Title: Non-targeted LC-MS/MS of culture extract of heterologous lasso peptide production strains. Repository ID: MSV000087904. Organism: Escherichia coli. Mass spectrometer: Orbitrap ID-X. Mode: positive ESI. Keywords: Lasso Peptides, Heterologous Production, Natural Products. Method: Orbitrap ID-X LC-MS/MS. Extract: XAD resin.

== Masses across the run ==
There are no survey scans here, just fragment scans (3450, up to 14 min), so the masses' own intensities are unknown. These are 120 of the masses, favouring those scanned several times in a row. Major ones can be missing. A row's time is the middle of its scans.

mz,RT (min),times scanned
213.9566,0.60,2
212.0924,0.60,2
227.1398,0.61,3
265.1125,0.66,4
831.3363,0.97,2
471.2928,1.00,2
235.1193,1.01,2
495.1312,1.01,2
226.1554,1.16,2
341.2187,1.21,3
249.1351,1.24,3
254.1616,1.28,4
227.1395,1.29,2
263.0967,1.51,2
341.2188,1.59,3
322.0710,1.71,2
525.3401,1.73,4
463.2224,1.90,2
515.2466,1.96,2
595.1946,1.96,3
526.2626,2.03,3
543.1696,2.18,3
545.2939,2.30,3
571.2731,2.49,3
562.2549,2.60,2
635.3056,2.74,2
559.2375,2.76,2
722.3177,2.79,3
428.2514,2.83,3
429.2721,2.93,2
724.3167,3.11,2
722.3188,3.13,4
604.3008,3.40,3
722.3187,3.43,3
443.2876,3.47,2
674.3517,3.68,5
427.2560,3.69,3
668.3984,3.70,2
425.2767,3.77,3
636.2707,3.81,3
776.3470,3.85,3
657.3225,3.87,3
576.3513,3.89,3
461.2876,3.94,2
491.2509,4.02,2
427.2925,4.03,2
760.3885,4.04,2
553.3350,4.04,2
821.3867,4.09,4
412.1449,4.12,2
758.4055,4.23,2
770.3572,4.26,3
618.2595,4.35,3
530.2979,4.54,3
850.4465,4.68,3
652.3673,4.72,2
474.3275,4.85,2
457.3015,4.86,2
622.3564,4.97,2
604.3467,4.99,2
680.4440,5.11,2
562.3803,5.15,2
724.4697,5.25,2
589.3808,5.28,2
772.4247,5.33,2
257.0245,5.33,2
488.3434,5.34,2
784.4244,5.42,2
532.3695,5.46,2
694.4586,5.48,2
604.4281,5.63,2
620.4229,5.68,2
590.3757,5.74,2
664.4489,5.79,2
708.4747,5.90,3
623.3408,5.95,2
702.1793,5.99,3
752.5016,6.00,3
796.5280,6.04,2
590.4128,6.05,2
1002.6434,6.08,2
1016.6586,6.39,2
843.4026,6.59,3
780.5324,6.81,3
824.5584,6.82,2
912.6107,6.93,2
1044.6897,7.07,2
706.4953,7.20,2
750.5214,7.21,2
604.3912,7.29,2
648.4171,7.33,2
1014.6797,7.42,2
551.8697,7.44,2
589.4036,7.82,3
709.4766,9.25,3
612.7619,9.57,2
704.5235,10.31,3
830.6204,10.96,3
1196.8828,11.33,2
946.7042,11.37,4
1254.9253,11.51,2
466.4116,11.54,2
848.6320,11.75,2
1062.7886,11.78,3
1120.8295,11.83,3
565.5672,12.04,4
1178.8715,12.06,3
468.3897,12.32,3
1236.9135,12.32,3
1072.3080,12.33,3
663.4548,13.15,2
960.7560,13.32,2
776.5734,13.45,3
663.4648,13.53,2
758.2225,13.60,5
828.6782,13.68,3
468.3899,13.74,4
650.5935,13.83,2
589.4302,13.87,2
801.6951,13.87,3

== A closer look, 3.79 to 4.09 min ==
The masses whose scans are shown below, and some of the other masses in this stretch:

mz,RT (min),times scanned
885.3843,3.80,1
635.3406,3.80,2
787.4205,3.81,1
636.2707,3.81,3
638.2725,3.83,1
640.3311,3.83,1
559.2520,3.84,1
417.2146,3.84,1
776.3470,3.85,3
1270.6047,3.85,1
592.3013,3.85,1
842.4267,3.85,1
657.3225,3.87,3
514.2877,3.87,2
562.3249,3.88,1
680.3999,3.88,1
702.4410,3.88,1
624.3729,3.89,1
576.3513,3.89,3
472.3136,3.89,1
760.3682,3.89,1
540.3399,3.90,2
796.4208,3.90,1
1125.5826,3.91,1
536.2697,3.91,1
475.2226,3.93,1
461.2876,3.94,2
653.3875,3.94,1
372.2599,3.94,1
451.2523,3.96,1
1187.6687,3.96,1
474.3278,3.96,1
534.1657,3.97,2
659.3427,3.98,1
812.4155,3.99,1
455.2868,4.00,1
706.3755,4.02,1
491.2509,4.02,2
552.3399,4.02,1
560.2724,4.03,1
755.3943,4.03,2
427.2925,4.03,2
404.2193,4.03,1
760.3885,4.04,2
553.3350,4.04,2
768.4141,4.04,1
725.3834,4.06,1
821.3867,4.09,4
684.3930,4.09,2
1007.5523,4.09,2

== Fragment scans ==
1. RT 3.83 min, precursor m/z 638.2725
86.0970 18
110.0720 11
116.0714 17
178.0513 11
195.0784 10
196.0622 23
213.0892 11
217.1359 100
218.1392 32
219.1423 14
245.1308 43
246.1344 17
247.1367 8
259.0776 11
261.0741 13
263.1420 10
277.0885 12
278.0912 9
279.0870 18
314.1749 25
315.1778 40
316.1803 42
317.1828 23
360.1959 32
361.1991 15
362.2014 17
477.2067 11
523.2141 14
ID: Small ions: 116.0714 C5H10NO2+, 86.0970 C5H12N+.

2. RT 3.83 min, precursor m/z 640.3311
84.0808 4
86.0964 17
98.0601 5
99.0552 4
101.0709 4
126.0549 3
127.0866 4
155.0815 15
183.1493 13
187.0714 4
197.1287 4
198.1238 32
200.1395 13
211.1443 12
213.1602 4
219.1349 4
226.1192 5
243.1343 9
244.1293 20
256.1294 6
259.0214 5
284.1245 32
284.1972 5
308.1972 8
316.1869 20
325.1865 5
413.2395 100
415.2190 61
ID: Ion formula probably C28H46N7O10+. (p = 0.57).
Peaks:
84.0808 C5H10N+
86.0964 C5H12N+
98.0601 C5H8NO+
155.0815 C7H11N2O2+
183.1493 C10H19N2O+
198.1238 C9H16N3O2+
200.1395 C9H18N3O2+
211.1443 C11H19N2O2+
213.1602 C11H21N2O2+
226.1192 C10H16N3O3+
243.1343 C11H19N2O4+
244.1293 C10H18N3O4+
256.1294 C11H18N3O4+
284.1972 C14H26N3O3+
308.1972 C16H26N3O3+
415.2190 C18H31N4O7+

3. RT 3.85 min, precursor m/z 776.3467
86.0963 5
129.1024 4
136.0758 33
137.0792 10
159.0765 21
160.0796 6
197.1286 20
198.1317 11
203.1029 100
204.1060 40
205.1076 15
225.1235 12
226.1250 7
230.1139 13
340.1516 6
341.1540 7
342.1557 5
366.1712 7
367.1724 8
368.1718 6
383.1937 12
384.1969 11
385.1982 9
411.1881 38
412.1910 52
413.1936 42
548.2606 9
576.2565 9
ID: Ion C35H50N7O13+, likely [M+H]+ of C35H49N7O13; structure open. (p = 0.87).
Peaks:
86.0963 C5H12N+
129.1024 C6H13N2O+
136.0758 C8H10NO+
159.0765 C6H11N2O3+
197.1286 C10H17N2O2+
203.1029 C8H15N2O4+
225.1235 C11H17N2O3+
230.1139 C9H16N3O4+
341.1540 C24H21O2+
383.1937 C17H27N4O6+
576.2565 C28H38N3O10+

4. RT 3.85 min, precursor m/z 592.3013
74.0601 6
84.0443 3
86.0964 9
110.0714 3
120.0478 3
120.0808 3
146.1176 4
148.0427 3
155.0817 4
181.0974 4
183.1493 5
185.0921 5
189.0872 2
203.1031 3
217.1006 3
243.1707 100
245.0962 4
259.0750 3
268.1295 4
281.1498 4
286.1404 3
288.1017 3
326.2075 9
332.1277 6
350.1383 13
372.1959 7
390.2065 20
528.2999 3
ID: Small ions: 86.0964 C5H12N+, 74.0601 C3H8NO+.

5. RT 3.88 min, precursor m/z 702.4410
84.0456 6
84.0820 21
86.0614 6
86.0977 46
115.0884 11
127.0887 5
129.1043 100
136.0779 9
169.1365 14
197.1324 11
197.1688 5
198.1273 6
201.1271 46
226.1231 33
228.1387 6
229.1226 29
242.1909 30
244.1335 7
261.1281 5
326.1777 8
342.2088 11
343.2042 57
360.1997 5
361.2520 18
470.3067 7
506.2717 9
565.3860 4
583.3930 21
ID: Ion formula probably C32H60N7O10+. (p = 0.57).
Peaks:
197.1324 C15H17+
198.1273 C14H16N+
201.1271 C14H17O+
226.1231 C15H16NO+
228.1387 C15H18NO+
229.1226 C15H17O2+
242.1909 C17H24N+
244.1335 C15H18NO2+
261.1281 C19H17O+
326.1777 C9H24N7O6+
342.2088 C10H28N7O6+
343.2042 C23H25N3+•
360.1997 C13H26N7O5+
361.2520 C26H33O+
506.2717 C22H40N3O10+
Structure candidates for C32H59N7O10 [M+H]+, most likely first:
CC(C)CC(NC(=O)C(CCCCN)NC(=O)C(CC(C)C)NC(=O)C(NC(=O)C(CC(C)C)NC(=O)C(N)CC(=O)O)C(C)O)C(=O)O, p=0.09
CCC(C)C(NC(=O)C(NC(=O)C(NC(=O)C(N)CCCCN)C(C)O)C(C)C)C(=O)NC(C(=O)NC(CCC(=O)O)C(=O)O)C(C)CC, p=0.04
none of these, p=0.87

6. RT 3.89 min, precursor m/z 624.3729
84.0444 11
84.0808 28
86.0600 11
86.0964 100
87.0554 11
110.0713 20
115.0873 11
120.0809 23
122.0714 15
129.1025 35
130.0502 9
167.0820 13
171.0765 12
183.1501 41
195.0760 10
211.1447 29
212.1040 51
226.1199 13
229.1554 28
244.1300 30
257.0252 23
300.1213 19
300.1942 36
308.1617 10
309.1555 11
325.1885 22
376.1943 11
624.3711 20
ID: Ion C29H50N7O8+, likely [M+H]+ of C29H49N7O8; structure open. A better scan would help confirm this. (p = 0.85).
Peaks:
84.0444 C4H6NO+
84.0808 C5H10N+
86.0600 C4H8NO+
86.0964 C5H12N+
87.0554 C3H7N2O+
110.0713 C5H8N3+
115.0873 C5H11N2O+
120.0809 C8H10N+
122.0714 C6H8N3+
129.1025 C6H13N2O+
130.0502 C5H8NO3+
167.0820 C8H11N2O2+
171.0765 C7H11N2O3+
183.1501 C10H19N2O+
195.0760 C9H11N2O3+
211.1447 C11H19N2O2+
212.1040 C9H14N3O3+
226.1199 C12H18O4+•
229.1554 C11H21N2O3+
300.1213 C13H14N7O2+
300.1942 C15H22N7+
376.1943 C13H26N7O6+
624.3711 precursor

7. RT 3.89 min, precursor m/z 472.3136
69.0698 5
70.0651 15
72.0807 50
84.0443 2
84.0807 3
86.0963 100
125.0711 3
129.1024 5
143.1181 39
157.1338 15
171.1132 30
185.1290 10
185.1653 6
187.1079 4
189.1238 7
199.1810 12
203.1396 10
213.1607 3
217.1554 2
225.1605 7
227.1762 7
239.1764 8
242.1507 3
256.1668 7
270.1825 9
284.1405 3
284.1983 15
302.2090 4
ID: Ion C22H42N5O6+, likely [M+H]+ of C22H41N5O6; structure open. (p = 0.89).
Peaks:
69.0698 C5H9+
70.0651 C4H8N+
72.0807 C4H10N+
86.0963 C5H12N+
129.1024 C6H13N2O+
143.1181 C7H15N2O+
157.1338 C8H17N2O+
171.1132 C8H15N2O2+
185.1290 C9H17N2O2+
185.1653 C10H21N2O+
189.1238 C8H17N2O3+
199.1810 C11H23N2O+
203.1396 C9H19N2O3+
225.1605 C12H21N2O2+
227.1762 C12H23N2O2+
239.1764 C13H23N2O2+
Structure candidates for C22H41N5O6 [M+H]+, most likely first:
CC(C)CC(NC(=O)C(NC(=O)C(C)NC(=O)C(N)C(C)C)C(C)C)C(=O)NC(C)C(=O)O (in silico), p=0.11
none of these, p=0.89

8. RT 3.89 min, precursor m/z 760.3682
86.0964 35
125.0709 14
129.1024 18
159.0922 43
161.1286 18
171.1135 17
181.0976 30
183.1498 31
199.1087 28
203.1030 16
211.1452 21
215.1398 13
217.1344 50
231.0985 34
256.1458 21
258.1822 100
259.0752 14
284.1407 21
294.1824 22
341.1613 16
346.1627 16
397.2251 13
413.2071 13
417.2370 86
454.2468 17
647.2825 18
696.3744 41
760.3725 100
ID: Small ions: 161.1286 C7H17N2O2+, 159.0922 C10H11N2+, 129.1024 C6H13N2O+, 125.0709 C6H9N2O+, 86.0964 C5H12N+.

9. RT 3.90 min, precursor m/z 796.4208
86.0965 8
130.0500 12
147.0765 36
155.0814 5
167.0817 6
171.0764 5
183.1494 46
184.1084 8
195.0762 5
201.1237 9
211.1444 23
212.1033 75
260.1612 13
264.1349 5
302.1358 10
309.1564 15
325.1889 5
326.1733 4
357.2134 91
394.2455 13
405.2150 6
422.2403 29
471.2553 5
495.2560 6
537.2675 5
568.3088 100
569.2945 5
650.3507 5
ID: Ion formula probably C35H58N9O12+. Another ion of the same compound would help confirm this. (p = 0.81).
Peaks:
86.0965 C5H12N+
130.0500 C5H8NO3+
147.0765 C5H11N2O3+
155.0814 C7H11N2O2+
167.0817 C8H11N2O2+
171.0764 C7H11N2O3+
183.1494 C10H19N2O+
184.1084 C8H14N3O2+
195.0762 C9H11N2O3+
201.1237 C9H17N2O3+
211.1444 C11H19N2O2+
212.1033 C9H14N3O3+
264.1349 C13H18N3O3+
325.1889 C16H21N8+
326.1733 C16H20N7O+
650.3507 C30H48N7O9+

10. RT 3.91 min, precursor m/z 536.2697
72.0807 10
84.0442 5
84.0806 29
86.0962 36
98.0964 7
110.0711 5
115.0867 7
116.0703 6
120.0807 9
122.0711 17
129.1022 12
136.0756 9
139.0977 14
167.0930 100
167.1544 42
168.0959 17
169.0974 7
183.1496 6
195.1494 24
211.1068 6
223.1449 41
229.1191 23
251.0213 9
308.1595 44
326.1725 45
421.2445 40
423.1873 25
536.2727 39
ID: Ion C23H39N5NaO8+, likely [M+Na]+ of C23H39N5O8; structure open. Another ion of the same compound would help confirm this. (p = 0.90).
Peaks:
72.0807 C4H10N+
84.0442 C4H6NO+
84.0806 C5H10N+
86.0962 C5H12N+
98.0964 C6H12N+
110.0711 C5H8N3+
115.0867 C5H11N2O+
116.0703 C5H10NO2+
120.0807 C8H10N+
122.0711 C6H8N3+
129.1022 C6H13N2O+
136.0756 C8H10NO+
139.0977 C6H11N4+
167.0930 C7H11N4O+
167.1544 C10H19N2+
183.1496 C10H19N2O+
195.1494 C11H19N2O+
421.2445 C21H33N4O5+
536.2727 precursor

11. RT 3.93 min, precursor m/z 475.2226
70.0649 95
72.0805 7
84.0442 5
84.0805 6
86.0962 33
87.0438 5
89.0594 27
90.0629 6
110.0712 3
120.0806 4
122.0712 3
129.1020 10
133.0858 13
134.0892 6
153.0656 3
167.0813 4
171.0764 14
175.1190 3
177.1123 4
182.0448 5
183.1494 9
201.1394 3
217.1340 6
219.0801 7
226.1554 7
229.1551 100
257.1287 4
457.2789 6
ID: Ion C20H35N4O7S+, likely [M+H]+ of C20H34N4O7S; structure open. (p = 0.92).
Peaks:
70.0649 C4H8N+
72.0805 C4H10N+
84.0442 C4H6NO+
84.0805 C5H10N+
86.0962 C5H12N+
87.0438 C4H7O2+
89.0594 C4H9O2+
129.1020 C6H13N2O+
167.0813 C8H11N2O2+
171.0764 C7H11N2O3+
182.0448 C8H8NO4+
183.1494 C10H19N2O+
217.1340 C13H17N2O+
226.1554 C11H20N3O2+
229.1551 C11H21N2O3+
Structure candidates for C20H34N4O7S [M+H]+, most likely first:
CCC(C)C(NC(=O)C1CCCN1C(=O)C(CCSC)NC(=O)C(N)CC(=O)O)C(=O)O (in silico), p=0.08
CSCCC(NC(=O)C(N)CC(=O)O)C(=O)N1CCCC1C(=O)NC(CC(C)C)C(=O)O (in silico), p=0.04
none of these, p=0.88

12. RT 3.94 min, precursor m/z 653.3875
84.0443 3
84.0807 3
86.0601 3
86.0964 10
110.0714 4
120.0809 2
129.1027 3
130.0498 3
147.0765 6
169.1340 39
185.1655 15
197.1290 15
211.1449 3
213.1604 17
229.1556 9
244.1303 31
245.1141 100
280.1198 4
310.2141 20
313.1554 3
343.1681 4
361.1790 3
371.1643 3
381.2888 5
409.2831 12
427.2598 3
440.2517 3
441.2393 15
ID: [M+H]+ of C31H52N6O9; a weak lead is CC(C)CC(NC(=O)C(N)C(C)C)C(=O)N1CCCC1C(=O)NC(C(=O)N1CCCC1C(=O)NC(CCC(=O)O)C(=O)O)C(C)C or something close to it. (p = 0.54).
Peaks:
86.0964 C5H12N+
147.0765 C5H11N2O3+
169.1340 C9H17N2O+
185.1655 C10H21N2O+
197.1290 C10H17N2O2+
213.1604 C11H21N2O2+
229.1556 C11H21N2O3+

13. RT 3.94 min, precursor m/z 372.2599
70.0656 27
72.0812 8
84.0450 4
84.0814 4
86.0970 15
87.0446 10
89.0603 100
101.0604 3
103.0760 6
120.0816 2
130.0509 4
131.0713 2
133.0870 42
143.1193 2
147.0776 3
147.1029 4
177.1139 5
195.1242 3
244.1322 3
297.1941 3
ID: Composition C16H38NO8+; not identified further. (p = 1.00).
Peaks:
87.0446 C4H7O2+
89.0603 C4H9O2+
103.0760 C5H11O2+

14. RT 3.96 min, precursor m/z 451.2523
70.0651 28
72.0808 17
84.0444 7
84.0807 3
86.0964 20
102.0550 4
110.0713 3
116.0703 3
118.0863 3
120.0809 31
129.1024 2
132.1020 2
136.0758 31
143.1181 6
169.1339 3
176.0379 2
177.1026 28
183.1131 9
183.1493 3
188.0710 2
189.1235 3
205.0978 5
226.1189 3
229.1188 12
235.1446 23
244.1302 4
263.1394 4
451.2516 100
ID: Small ions: 169.1339 C9H17N2O+, 143.1181 C7H15N2O+, 136.0758 C8H10NO+, 132.1020 C6H14NO2+, 129.1024 C6H13N2O+, 120.0809 C8H10N+, 118.0863 C5H12NO2+, 116.0703 C5H10NO2+, 110.0713 C5H8N3+, 102.0550 C4H8NO2+, 86.0964 C5H12N+, 84.0807 C5H10N+, 84.0444 C4H6NO+, 72.0808 C4H10N+, 70.0651 C4H8N+. Candidate ion formulas, none certain: C17H35N6O8+ 0.12.

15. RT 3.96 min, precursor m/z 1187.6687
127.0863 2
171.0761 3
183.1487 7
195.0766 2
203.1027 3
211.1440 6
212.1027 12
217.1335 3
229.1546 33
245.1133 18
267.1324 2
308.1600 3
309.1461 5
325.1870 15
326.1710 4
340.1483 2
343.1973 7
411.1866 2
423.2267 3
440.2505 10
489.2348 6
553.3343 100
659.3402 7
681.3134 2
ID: Ion formula probably C54H92N12NaO16+. Another ion of the same compound would help confirm this. Some main peaks are unassigned, so the spectrum may be mixed.

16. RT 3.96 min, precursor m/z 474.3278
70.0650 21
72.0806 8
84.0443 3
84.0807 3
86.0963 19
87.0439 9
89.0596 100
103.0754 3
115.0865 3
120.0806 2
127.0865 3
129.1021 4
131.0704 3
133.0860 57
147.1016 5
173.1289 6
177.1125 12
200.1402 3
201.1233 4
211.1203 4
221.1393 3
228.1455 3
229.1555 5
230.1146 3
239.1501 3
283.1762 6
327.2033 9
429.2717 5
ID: Composition C21H48NO10+; not identified further. (p = 0.98).
Peaks:
87.0439 C4H7O2+
89.0596 C4H9O2+
147.1016 C7H15O3+
177.1125 C8H17O4+
283.1762 C12H27O7+
429.2717 C19H41O10+ (C2H7N lost)

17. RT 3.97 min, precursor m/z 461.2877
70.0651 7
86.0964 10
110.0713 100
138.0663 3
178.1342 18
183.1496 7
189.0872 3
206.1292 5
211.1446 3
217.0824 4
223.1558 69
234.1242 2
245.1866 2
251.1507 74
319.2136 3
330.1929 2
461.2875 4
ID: Small ions: 110.0713 C5H8N3+, 86.0964 C5H12N+, 70.0651 C4H8N+. Candidate ion formulas, none certain: C23H37N6O4+ 0.15.

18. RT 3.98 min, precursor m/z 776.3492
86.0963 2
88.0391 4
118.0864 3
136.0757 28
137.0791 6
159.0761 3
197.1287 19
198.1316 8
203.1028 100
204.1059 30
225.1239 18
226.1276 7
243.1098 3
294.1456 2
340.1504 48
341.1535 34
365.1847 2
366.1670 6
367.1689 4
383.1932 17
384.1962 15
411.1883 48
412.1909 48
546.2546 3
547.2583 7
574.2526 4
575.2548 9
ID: Ion C35H50N7O13+, likely [M+H]+ of C35H49N7O13; structure open. (p = 0.79).
Peaks:
88.0391 C3H6NO2+
136.0757 C8H10NO+
197.1287 C10H17N2O2+
203.1028 C8H15N2O4+
225.1239 C11H17N2O3+
341.1535 C24H21O2+
383.1932 C17H27N4O6+
411.1883 C18H27N4O7+
412.1909 C27H26NO3+
547.2583 C18H39N6O13+
575.2548 C24H39N4O12+

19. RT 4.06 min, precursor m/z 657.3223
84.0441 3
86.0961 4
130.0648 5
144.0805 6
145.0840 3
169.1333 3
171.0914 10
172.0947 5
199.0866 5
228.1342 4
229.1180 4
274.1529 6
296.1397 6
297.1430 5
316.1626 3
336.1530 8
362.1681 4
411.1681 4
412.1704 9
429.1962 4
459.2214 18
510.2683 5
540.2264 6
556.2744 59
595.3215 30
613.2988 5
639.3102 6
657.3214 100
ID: Ion C30H46N6NaO9+, likely [M+Na]+ of C30H46N6O9; structure open. (p = 0.93).
Peaks:
84.0441 C4H6NO+
86.0961 C5H12N+
130.0648 C9H8N+
144.0805 C10H10N+
169.1333 C9H17N2O+
171.0914 C11H11N2+
199.0866 C12H11N2O+
228.1342 C10H18N3O3+
274.1529 C13H21N3NaO2+
296.1397 C17H18N3O2+
595.3215 C29H44N6NaO6+ (CH2O3 lost)
639.3102 C30H44N6NaO8+ (H2O lost)
657.3214 precursor
Structure candidates for C30H46N6O9 [M+Na]+, most likely first:
CC(C)CC(NC(=O)C1CCCN1C(=O)C1CCC(=O)N1)C(=O)N1CCCC1C(=O)N1CCCC1C(=O)NC(C(=O)O)C(C)O (in silico), p=0.13
CCC(C)C(NC(=O)C1CCCN1C(=O)C1CCC(=O)N1)C(=O)N1CCCC1C(=O)N1CCCC1C(=O)NC(C(=O)O)C(C)O (in silico), p=0.07
none of these, p=0.80

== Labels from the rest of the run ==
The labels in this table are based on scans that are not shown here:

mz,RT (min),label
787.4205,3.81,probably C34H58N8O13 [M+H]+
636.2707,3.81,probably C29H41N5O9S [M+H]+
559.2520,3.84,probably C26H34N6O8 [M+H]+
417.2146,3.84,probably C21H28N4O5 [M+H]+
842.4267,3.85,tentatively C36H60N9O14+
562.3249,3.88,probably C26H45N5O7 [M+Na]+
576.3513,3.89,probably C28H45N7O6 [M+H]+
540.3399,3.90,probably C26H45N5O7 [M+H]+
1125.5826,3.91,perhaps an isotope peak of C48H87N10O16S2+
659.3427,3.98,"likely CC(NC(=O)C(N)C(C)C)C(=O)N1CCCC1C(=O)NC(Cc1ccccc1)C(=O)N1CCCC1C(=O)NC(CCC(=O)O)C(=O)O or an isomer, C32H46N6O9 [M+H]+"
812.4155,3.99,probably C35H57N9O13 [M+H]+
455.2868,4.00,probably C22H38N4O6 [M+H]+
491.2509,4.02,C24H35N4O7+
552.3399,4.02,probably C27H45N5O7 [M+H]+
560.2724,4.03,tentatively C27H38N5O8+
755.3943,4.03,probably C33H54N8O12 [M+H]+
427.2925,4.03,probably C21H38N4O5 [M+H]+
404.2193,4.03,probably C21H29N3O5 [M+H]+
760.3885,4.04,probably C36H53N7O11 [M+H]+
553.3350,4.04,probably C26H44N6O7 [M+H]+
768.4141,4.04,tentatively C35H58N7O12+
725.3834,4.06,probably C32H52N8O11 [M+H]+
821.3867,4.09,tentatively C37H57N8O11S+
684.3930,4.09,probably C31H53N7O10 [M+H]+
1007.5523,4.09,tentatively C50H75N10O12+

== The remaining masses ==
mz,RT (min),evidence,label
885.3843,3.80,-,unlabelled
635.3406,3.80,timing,probably [M+H]+ of the molecule that gives 657.3225 (C30H46N6O9)
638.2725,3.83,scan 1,unlabelled
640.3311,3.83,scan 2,tentatively C28H46N7O10+
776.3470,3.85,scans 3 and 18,probably C35H49N7O13 [M+H]+
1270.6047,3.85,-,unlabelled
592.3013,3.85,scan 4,unlabelled
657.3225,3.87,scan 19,probably C30H46N6O9 [M+Na]+
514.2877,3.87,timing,probably [M+H]+ of the molecule that gives 536.2697 (C23H39N5O8)
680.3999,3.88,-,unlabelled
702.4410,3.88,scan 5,tentatively C32H60N7O10+
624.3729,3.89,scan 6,probably C29H49N7O8 [M+H]+
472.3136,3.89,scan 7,probably C22H41N5O6 [M+H]+
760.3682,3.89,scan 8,unlabelled
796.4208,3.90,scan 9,tentatively C35H58N9O12+
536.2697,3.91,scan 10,probably C23H39N5O8 [M+Na]+
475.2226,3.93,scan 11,probably C20H34N4O7S [M+H]+
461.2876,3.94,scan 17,unlabelled
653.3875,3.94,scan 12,"tentatively CC(C)CC(NC(=O)C(N)C(C)C)C(=O)N1CCCC1C(=O)NC(C(=O)N1CCCC1C(=O)NC(CCC(=O)O)C(=O)O)C(C)C or an isomer, C31H52N6O9 [M+H]+"
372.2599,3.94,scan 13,C16H38NO8+
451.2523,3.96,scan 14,unlabelled
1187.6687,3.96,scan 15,tentatively C54H92N12NaO16+ (the spectrum may be mixed)
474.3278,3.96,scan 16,C21H48NO10+
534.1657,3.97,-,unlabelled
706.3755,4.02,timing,probably [M+Na]+ of the molecule that gives 684.3930 (C31H53N7O10)

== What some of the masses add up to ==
- At 3.87 min, 2 masses probably come from one molecule, C30H46N6O9: 657.3225 [M+Na]+ and 635.3406 [M+H]+.
- At 3.91 min, 2 masses probably come from one molecule, C23H39N5O8: 536.2697 [M+Na]+ and 514.2877 [M+H]+.
- At 4.09 min, 2 masses probably come from one molecule, C31H53N7O10: 684.3930 [M+H]+ and 706.3755 [M+Na]+.